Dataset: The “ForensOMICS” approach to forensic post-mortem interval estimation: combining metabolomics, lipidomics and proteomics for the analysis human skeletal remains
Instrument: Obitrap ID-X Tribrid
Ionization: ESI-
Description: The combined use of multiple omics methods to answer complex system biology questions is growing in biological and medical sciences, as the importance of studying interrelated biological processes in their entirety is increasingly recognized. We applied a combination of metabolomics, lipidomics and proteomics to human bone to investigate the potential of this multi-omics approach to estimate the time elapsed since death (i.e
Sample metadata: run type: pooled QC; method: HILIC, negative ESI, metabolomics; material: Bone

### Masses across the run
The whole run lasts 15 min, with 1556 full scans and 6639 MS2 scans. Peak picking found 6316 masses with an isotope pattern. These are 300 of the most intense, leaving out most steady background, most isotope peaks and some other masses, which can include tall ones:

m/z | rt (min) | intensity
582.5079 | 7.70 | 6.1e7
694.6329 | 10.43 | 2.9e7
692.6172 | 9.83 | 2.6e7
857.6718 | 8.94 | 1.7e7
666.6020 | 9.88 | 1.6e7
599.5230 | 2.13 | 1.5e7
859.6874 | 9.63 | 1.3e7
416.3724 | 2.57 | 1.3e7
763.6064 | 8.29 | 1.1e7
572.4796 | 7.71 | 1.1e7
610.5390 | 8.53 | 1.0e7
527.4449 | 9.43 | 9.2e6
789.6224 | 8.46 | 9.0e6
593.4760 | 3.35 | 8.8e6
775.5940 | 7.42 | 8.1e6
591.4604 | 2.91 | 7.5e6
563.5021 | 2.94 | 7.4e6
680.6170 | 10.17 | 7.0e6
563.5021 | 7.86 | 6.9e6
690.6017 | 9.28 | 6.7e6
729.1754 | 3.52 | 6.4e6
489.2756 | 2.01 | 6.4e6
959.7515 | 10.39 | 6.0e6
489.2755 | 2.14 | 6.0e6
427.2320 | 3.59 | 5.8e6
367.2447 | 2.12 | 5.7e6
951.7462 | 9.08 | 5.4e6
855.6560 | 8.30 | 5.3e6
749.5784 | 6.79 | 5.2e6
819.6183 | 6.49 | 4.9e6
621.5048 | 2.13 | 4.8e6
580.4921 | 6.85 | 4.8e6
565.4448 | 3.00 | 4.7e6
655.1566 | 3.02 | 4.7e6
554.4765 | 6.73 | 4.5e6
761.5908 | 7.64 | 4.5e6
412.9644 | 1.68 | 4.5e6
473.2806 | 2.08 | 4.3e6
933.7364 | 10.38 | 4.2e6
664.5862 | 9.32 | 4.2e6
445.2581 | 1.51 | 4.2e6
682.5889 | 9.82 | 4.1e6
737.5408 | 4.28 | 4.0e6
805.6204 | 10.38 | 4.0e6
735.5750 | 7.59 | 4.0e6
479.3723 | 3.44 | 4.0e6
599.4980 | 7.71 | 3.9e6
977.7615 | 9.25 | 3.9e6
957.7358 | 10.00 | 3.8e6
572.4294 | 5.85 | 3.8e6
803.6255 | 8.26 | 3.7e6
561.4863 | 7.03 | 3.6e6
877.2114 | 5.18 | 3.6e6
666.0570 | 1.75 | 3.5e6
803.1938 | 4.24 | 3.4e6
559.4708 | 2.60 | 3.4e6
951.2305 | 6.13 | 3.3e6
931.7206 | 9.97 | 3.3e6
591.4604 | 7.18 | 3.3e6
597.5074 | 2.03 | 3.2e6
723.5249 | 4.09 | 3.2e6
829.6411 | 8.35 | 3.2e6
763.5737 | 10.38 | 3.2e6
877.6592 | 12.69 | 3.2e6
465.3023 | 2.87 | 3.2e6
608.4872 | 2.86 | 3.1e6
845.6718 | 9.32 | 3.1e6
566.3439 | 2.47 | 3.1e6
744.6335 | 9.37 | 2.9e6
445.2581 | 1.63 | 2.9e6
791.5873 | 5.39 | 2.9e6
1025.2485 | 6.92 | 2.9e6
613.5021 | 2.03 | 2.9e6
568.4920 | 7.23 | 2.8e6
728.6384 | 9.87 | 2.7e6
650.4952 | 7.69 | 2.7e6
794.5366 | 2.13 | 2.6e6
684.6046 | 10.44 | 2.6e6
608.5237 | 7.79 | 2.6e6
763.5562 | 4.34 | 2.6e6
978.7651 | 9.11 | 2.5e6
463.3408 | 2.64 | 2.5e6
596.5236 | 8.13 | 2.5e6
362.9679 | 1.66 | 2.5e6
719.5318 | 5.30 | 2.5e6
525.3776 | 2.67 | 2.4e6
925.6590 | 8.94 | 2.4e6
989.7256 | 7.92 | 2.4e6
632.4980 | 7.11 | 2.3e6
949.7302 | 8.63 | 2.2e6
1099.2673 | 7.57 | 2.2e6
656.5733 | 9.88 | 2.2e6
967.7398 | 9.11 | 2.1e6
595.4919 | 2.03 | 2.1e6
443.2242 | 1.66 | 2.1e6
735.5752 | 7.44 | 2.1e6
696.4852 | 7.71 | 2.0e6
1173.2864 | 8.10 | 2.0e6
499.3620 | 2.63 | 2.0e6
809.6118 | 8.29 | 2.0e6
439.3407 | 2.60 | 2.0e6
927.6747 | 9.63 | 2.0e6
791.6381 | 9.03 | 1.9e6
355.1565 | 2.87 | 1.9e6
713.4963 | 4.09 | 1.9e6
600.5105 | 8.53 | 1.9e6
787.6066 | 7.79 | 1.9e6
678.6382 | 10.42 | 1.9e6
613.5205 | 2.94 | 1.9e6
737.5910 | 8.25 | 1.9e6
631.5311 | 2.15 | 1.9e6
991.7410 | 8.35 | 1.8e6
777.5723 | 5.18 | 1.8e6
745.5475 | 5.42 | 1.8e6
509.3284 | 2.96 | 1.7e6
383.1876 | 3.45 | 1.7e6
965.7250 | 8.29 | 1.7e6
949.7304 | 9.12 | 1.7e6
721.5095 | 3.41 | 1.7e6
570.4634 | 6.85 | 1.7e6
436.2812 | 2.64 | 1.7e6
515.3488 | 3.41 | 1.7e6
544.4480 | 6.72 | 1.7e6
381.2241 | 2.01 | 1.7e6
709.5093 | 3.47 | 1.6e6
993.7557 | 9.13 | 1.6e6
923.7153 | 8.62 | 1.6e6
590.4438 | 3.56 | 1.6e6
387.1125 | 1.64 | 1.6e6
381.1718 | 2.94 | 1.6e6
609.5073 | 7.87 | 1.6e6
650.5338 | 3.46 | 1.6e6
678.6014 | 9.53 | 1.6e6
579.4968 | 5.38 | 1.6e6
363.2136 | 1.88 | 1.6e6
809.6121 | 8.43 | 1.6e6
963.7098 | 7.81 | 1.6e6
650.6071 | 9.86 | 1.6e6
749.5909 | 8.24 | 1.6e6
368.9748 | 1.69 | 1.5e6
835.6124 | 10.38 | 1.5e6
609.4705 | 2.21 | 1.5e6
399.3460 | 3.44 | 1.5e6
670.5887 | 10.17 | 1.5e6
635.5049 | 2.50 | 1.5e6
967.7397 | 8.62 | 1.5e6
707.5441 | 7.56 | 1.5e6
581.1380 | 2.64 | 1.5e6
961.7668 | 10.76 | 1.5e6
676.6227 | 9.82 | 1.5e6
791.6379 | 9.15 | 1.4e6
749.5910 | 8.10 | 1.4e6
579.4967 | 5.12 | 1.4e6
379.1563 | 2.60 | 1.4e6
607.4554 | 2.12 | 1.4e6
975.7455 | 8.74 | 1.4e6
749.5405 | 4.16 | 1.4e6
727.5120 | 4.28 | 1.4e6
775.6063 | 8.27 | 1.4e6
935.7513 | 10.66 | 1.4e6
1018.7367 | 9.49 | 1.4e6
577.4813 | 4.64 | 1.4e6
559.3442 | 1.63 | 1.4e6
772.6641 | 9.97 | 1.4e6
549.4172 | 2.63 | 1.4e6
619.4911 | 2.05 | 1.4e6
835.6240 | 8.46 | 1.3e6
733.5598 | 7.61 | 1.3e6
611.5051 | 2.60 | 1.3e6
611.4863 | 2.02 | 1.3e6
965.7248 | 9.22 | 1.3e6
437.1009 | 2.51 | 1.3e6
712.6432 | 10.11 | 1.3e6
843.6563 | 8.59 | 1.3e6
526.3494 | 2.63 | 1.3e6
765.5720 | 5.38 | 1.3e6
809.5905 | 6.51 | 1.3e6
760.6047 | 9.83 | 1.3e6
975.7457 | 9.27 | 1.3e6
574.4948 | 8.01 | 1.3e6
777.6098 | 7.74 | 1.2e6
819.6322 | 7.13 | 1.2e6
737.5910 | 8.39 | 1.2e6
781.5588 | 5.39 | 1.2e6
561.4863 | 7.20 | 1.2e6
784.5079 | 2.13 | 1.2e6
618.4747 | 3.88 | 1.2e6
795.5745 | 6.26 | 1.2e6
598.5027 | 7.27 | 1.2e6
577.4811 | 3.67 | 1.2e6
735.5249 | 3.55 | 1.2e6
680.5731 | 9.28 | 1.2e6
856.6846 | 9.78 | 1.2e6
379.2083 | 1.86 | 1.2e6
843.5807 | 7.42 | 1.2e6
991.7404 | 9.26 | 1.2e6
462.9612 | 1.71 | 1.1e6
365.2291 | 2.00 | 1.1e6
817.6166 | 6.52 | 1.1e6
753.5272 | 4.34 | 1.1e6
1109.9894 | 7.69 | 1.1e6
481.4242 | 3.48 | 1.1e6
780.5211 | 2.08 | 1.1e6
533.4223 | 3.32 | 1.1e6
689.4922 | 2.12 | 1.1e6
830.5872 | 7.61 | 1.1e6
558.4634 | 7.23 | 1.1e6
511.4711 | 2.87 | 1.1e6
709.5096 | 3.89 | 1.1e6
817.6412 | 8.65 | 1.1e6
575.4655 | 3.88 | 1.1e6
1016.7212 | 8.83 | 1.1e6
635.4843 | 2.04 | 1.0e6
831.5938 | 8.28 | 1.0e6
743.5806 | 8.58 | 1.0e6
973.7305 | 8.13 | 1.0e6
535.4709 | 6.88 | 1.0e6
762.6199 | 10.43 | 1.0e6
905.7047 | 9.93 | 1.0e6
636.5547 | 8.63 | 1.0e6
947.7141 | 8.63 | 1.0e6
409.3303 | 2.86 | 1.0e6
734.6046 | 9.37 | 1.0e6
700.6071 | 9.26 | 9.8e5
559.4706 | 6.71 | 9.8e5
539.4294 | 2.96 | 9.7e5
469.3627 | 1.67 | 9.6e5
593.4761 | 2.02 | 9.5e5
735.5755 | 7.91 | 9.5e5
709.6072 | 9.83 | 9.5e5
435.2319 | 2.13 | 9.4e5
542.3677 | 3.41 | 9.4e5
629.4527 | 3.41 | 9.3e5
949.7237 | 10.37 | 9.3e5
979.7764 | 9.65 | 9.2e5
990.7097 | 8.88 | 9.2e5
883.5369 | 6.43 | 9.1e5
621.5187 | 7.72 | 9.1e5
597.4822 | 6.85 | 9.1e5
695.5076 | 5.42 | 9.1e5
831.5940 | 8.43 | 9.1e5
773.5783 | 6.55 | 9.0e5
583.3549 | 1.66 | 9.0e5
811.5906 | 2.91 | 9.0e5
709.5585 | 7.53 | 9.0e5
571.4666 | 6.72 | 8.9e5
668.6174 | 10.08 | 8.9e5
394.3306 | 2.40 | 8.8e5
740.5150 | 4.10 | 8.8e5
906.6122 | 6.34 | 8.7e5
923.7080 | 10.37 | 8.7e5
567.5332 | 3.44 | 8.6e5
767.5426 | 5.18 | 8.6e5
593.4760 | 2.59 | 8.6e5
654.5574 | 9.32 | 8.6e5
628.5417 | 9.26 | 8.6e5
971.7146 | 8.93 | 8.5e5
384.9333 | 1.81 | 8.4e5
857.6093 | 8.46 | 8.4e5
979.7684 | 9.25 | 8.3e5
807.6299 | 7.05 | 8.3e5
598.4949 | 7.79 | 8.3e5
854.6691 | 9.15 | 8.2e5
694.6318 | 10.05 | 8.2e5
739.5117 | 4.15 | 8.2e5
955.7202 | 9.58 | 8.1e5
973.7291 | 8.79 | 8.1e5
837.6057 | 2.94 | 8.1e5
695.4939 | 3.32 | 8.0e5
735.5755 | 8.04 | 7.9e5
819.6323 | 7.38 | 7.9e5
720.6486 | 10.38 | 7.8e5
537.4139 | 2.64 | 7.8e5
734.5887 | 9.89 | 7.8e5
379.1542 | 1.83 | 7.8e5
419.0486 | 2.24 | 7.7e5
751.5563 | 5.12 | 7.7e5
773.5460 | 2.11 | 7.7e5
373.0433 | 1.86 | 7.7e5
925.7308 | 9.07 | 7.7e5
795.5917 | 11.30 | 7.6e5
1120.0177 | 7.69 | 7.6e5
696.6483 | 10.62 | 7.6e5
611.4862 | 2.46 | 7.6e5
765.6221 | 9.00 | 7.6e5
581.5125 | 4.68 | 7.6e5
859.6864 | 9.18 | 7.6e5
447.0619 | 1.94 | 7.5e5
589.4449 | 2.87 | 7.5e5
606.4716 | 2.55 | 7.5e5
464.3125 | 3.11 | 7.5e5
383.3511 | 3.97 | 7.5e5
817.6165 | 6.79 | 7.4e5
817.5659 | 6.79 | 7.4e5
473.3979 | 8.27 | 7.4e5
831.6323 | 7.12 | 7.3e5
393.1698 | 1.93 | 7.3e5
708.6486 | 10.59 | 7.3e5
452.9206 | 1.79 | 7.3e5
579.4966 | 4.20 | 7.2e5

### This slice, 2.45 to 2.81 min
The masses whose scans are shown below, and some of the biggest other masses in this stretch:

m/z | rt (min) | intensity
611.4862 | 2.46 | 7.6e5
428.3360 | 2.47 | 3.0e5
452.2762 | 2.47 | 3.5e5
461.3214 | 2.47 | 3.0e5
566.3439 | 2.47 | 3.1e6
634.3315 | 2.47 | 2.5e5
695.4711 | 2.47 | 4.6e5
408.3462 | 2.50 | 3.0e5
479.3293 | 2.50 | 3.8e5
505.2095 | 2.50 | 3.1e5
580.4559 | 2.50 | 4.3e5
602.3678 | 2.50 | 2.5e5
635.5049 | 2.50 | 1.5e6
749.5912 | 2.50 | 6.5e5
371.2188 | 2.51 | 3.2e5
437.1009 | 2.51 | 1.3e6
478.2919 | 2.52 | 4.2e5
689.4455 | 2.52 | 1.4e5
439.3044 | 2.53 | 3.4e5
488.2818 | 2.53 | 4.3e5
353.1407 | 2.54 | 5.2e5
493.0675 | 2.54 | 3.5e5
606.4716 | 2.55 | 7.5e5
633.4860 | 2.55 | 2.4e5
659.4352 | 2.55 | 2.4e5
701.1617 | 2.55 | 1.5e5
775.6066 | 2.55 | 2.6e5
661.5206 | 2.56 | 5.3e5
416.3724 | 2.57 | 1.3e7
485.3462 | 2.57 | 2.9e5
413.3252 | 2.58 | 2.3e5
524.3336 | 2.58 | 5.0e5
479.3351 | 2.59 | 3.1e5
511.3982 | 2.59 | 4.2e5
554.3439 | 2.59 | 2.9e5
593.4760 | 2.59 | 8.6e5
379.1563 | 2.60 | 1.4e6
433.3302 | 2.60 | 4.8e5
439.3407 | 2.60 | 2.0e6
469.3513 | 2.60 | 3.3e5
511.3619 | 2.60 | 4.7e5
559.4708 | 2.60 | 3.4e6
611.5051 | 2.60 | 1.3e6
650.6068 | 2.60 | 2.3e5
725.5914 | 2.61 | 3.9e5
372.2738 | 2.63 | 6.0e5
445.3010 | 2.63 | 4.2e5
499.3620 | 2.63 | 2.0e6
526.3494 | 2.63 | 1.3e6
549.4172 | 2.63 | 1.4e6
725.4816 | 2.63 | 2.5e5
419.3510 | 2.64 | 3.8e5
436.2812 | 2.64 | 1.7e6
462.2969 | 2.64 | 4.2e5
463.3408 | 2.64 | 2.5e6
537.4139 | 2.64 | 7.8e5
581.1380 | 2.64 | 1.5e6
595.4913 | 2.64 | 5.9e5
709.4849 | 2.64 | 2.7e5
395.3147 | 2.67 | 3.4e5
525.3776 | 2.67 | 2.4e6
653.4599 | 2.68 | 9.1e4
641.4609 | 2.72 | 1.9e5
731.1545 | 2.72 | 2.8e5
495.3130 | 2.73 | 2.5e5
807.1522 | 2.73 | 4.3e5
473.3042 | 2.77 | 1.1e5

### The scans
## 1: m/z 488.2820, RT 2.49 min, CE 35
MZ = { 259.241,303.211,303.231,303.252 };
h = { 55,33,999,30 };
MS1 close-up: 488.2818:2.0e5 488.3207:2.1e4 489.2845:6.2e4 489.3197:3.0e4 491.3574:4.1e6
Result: Formula candidates: C31H38NO4-, score 0.46.

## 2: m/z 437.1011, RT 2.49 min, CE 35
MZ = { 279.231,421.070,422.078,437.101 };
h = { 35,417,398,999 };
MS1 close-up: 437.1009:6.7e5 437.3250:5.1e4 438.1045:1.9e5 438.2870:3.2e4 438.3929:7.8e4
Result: Formula candidates: C19H21N2O8S-, score 0.21.

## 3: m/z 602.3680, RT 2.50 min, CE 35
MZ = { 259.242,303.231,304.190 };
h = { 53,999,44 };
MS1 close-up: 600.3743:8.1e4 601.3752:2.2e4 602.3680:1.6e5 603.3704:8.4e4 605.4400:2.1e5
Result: Formula candidates: C34H52NO8-, score 0.36.

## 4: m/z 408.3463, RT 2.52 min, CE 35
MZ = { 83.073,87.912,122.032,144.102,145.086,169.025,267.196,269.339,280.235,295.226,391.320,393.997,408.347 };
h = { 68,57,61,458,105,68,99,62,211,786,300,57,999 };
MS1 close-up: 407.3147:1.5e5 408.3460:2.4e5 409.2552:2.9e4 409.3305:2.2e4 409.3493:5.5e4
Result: C25H46NO3-; most likely C25H47NO3 as [M-H]-. No structure assigned.
Candidates for C25H47NO3 [M-H]-, with the chance of each: CCCCCCCCC=CCCCCCCCC(=O)NC(CCCCC)C(=O)O (in silico) (0.07); other (0.93)

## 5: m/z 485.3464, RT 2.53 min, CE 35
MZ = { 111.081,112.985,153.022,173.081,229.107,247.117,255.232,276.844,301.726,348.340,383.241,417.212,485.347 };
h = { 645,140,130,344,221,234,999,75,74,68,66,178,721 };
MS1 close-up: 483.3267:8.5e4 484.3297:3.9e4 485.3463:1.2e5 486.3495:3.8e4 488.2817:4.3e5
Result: Ion formula C27H49O7-; adduct and structure open. Likely class: Glycerolipids.

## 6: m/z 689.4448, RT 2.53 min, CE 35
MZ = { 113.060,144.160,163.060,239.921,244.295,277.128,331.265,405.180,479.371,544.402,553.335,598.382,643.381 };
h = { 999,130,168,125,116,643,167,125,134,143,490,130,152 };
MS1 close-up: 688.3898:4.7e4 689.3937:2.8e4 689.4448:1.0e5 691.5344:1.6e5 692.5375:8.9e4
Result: Fragment formulas: 277.128 C12H21O7-, 163.060 C6H11O5-, 113.060 C6H9O2-. Best ion formula, uncertain: C36H65O12-.

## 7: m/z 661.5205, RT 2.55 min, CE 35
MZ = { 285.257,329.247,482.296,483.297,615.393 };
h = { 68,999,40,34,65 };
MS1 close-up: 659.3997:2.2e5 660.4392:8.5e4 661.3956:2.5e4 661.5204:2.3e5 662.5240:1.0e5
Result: Best ion formula, uncertain: C44H69O4-.
Candidates for C44H70O4 [M-H]-, with the chance of each: CCC=CCC=CCC=CCC=CCC=CCCCCCC(=O)OC(C=CCC=CCC=CCCCCC)CCCCCCCC(=O)O (0.45); other (0.55)

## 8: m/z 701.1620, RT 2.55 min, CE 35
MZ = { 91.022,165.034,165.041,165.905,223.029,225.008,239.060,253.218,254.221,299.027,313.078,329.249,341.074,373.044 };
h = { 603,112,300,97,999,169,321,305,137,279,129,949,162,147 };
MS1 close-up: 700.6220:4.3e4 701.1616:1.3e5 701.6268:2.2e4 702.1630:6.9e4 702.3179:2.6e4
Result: Formula candidates: C33H33BrF3N4O5-, score 0.16.

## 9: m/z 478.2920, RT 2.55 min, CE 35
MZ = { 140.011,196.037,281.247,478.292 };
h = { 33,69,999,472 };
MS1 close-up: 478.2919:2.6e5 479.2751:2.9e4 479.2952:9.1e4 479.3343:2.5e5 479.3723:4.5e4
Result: Fragments: 281.247 C18H33O2-, 196.037 C5H11NO5P-. LPE 18:1, C23H46NO7P, [M-H]-; lysophosphatidylethanolamine by its class-specific fragments.

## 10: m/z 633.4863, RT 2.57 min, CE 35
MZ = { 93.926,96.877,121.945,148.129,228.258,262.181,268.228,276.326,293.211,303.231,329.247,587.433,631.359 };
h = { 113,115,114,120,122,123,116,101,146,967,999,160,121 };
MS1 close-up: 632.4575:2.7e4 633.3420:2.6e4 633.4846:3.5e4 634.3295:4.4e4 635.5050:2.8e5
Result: Best ion formula, uncertain: C40H66NaO4-. Another ion of the same compound would help confirm this.

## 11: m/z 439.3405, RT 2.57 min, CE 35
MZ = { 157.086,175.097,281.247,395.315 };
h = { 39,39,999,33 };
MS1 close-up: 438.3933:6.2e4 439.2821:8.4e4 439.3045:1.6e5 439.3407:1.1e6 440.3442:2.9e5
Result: C26H47O5-; most likely C26H48O5 as [M-H]-. No structure assigned.

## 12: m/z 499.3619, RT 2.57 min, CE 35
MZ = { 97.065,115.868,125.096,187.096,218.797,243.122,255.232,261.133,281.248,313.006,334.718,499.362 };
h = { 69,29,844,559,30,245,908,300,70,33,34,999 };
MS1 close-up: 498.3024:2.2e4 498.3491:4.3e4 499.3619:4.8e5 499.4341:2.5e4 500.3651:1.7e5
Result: Ion formula C28H51O7-; adduct and structure open. Likely class: Glycerolipids.

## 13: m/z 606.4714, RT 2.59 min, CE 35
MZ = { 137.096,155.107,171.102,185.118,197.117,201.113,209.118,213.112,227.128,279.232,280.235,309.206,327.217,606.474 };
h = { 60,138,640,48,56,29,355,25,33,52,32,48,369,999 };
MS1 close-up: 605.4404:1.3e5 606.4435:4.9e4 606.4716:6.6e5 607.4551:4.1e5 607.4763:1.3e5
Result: Formula candidates: C36H64NO6-, score 0.72.

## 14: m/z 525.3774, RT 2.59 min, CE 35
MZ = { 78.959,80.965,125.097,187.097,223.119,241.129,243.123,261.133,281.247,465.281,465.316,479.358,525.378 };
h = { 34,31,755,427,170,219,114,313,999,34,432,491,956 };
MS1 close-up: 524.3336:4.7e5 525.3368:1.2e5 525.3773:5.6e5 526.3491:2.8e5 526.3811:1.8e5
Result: Peaks explained: 465.316 C27H45O6-, 281.247 C18H33O2-, 125.097 C8H13O-. Ion formula C30H53O7-; adduct and structure open. Likely class: Glycerolipids.

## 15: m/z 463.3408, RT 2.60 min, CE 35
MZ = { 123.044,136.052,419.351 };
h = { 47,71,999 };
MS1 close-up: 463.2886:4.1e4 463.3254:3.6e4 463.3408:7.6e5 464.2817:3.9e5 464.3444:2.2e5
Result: Ion formula C28H47O5-; adduct and structure open. Likely class: Prenol lipids.

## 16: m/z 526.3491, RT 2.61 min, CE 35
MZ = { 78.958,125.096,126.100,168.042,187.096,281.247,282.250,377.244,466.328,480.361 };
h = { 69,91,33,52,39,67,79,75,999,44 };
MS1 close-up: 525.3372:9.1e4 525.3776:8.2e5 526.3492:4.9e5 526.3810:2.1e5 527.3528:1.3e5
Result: Ion formula C25H53NO8P-; adduct and structure open. Likely class: Glycerophospholipids.

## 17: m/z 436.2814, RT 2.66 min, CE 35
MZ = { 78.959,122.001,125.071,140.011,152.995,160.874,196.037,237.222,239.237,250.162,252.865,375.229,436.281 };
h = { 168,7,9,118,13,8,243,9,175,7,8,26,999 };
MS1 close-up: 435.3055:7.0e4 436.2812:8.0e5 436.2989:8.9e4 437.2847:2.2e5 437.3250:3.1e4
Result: Peaks explained: 375.229 C19H36O5P-, 239.237 C16H31O-, 196.037 C5H11NO5P-, 152.995 C3H6O5P-, 140.011 C2H7NO4P-, 78.959 O3P-. Ion formula C21H43NO6P-; adduct and structure open. Likely class: Glycerophospholipids.

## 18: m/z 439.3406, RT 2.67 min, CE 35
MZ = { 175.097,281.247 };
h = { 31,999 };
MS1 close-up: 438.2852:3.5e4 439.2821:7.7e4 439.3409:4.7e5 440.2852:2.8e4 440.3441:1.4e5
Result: C26H47O5-; most likely C26H48O5 as [M-H]-. No structure assigned.

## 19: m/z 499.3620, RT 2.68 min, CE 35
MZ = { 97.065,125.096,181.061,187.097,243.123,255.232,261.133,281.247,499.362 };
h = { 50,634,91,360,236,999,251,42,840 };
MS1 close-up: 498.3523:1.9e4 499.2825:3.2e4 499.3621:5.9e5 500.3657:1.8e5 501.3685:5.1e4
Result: Ion formula C28H51O7-; adduct and structure open. Likely class: Glycerolipids.

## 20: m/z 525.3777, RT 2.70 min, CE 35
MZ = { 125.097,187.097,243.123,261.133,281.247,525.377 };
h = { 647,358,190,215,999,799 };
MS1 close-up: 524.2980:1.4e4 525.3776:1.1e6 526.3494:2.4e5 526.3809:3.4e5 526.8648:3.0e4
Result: Assigned ions: 281.247 C18H33O2-, 187.097 C9H15O4-, 125.097 C8H13O-. Ion formula C30H53O7-; adduct and structure open. Likely class: Glycerolipids.

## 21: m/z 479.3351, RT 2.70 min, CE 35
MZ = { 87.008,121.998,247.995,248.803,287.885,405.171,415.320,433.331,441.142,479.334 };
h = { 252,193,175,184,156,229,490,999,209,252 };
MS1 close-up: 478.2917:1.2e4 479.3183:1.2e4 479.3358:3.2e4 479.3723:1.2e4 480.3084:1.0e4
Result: Best ion formula, uncertain: C28H47O6-. This scan alone may not settle the call.

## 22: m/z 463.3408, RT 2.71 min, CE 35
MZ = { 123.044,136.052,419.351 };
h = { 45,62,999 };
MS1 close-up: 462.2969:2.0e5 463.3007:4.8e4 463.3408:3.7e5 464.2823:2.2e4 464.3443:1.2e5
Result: Assigned ions: 419.351 C27H47O3-, 123.044 C7H7O2-. Ion formula C28H47O5-; adduct and structure open. Likely class: Prenol lipids.

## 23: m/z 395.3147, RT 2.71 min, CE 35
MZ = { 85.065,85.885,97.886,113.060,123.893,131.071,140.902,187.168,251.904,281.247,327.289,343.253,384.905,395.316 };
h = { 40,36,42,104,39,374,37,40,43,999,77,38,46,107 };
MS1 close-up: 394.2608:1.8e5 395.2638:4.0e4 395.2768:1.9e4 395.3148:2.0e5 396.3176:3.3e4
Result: C24H43O4-; most likely C24H44O4 as [M-H]-. No structure assigned. Likely class: Fatty Acyls.

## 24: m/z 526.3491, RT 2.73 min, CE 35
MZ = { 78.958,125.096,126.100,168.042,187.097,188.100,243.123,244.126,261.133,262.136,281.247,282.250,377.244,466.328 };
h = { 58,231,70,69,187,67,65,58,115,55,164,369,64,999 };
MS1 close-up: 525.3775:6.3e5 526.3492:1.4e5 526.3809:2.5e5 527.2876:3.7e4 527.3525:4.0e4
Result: C25H53NO8P-; most likely C24H52NO6P as [M+HCOO]-. No structure assigned. Likely class: Glycerophospholipids. This scan alone may not settle the call. The spectrum may be mixed.

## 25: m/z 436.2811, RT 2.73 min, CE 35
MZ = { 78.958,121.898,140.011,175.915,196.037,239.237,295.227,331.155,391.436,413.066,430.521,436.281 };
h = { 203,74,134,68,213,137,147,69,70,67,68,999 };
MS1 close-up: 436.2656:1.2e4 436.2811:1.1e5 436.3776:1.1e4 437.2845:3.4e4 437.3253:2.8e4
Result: Assigned product ions: 295.227 C18H31O3-, 239.237 C16H31O-, 196.037 C5H11NO5P-, 140.011 C2H7NO4P-, 78.958 O3P-. Probably LPE O-16:1, C21H44NO6P, as [M-H]-.

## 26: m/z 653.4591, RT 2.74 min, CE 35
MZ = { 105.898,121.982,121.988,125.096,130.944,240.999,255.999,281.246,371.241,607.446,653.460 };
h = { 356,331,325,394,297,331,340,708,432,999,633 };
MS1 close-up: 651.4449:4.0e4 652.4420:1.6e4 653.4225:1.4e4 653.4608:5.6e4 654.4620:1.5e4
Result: Ion formula C37H65O9-; adduct and structure open. This scan alone may not settle the call.

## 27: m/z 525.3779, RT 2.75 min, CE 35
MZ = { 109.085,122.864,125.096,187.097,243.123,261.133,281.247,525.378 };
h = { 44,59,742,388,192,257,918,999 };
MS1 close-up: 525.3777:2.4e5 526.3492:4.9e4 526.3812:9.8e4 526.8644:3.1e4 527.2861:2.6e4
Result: Fragments: 281.247 C18H33O2-, 261.133 C12H21O6-, 243.123 C12H19O5-, 187.097 C9H15O4-, 125.096 C8H13O-. Ion formula C30H53O7-; adduct and structure open. Likely class: Glycerolipids.

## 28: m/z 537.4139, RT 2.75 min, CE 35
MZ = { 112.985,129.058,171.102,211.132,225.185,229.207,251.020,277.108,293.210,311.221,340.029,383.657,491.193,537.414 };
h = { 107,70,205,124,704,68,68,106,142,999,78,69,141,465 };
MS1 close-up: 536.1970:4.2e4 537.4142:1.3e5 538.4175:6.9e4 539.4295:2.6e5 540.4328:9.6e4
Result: Best ion formula, uncertain: C32H57O6-.

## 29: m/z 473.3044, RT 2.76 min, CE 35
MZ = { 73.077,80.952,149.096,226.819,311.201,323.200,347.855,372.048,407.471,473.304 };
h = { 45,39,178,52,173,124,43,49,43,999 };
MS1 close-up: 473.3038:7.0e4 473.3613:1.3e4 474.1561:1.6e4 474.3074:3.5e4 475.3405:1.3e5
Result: Best ion formula, uncertain: C32H41O3-. This scan alone may not settle the call.
Candidates for C32H42O3 [M-H]-, with the chance of each: CC(C)(C)c1ccc(O)c(Cc2cc(C(C)(C)C)cc(Cc3cc(C(C)(C)C)ccc3O)c2O)c1 (0.23); CC(C)(C)c1ccc(Cc2cc(C(C)(C)C)cc(Cc3ccc(C(C)(C)C)cc3O)c2O)c(O)c1 (0.07); 2,3-bis[2-(2,3-diethylphenoxy)propyl]phenol, CCc1cccc(OC(C)Cc2cccc(O)c2CC(C)Oc2cccc(CC)c2CC)c1CC (0.04); 2,3-bis[2-(2-butylphenoxy)propyl]phenol, CCCCc1ccccc1OC(C)Cc1cccc(O)c1CC(C)Oc1ccccc1CCCC (0.03); other (0.63)

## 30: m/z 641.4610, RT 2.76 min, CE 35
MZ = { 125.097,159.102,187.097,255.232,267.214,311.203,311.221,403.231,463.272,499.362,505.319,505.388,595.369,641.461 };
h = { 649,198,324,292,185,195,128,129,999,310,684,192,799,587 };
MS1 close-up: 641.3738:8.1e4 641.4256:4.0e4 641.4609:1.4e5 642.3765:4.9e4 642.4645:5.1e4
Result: Assigned ions: 187.097 C9H15O4-, 125.097 C8H13O-. Ion formula C36H65O9-; adduct and structure open.

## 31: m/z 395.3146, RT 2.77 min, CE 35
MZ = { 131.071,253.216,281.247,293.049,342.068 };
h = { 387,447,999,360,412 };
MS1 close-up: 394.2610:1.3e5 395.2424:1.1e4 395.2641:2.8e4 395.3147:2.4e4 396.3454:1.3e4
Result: Assigned product ions: 281.247 C18H33O2-, 253.216 C16H29O2-. Best ion formula, uncertain: C24H43O4-. The spectrum may be mixed.

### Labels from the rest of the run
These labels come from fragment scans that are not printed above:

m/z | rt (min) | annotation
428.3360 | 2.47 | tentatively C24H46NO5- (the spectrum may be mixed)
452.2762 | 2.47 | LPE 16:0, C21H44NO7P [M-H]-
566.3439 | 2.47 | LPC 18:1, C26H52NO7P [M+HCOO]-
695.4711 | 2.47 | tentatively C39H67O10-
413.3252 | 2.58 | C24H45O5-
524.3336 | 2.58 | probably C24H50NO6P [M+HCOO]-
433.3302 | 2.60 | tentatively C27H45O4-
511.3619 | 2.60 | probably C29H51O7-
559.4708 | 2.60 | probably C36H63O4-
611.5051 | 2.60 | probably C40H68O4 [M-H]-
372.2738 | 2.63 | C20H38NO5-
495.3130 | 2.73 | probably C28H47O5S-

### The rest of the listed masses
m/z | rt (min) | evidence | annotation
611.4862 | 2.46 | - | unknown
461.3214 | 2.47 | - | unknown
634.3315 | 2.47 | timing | probably [M+HCOO+HCOONa]- of the molecule that gives 566.3439 (LPC 18:1)
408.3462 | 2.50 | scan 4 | probably C25H47NO3 [M-H]-
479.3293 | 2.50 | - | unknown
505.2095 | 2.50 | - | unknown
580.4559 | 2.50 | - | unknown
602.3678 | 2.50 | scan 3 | unknown
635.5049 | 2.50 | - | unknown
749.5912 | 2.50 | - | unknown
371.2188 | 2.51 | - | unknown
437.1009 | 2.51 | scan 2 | unknown
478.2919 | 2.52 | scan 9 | LPE 18:1, C23H46NO7P [M-H]-
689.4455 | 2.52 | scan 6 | tentatively C36H65O12-
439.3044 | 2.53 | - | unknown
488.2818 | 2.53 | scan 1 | unknown
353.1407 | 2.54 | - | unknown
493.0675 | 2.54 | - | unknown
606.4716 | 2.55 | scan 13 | unknown
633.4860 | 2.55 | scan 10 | tentatively C40H66NaO4-
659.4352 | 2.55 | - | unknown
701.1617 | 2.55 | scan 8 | unknown
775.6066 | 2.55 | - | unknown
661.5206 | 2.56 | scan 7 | tentatively C44H69O4-
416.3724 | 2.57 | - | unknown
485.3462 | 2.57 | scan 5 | C27H49O7-
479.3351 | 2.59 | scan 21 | tentatively C28H47O6-
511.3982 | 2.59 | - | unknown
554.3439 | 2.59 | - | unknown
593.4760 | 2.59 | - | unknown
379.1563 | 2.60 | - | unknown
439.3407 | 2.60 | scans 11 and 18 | probably C26H48O5 [M-H]-
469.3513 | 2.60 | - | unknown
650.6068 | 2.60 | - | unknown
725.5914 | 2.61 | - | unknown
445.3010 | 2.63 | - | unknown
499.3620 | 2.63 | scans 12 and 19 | C28H51O7-
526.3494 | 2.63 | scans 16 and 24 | probably C24H52NO6P [M+HCOO]- (the spectrum may be mixed)
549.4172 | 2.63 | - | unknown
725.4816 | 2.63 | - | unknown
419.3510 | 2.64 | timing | probably an in-source fragment of the molecule that gives 463.3408 (C28H47O5-)
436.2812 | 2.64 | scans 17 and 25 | likely LPE O-16:1, C21H44NO6P [M-H]-
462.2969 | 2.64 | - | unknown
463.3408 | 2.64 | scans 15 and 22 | C28H47O5-
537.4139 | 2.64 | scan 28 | tentatively C32H57O6-
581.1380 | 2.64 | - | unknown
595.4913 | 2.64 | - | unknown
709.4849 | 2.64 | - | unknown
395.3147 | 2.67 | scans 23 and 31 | probably C24H44O4 [M-H]-
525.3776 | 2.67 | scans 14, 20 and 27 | C30H53O7-
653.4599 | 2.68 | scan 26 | probably C37H65O9-
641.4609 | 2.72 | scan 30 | probably C36H65O9-
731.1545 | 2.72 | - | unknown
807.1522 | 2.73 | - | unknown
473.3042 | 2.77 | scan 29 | tentatively C32H41O3-

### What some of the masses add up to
- At 2.47 min, 2 masses probably come from one molecule, LPC 18:1 (C26H52NO7P): 566.3439 [M+HCOO]- and 634.3315 [M+HCOO+HCOONa]-.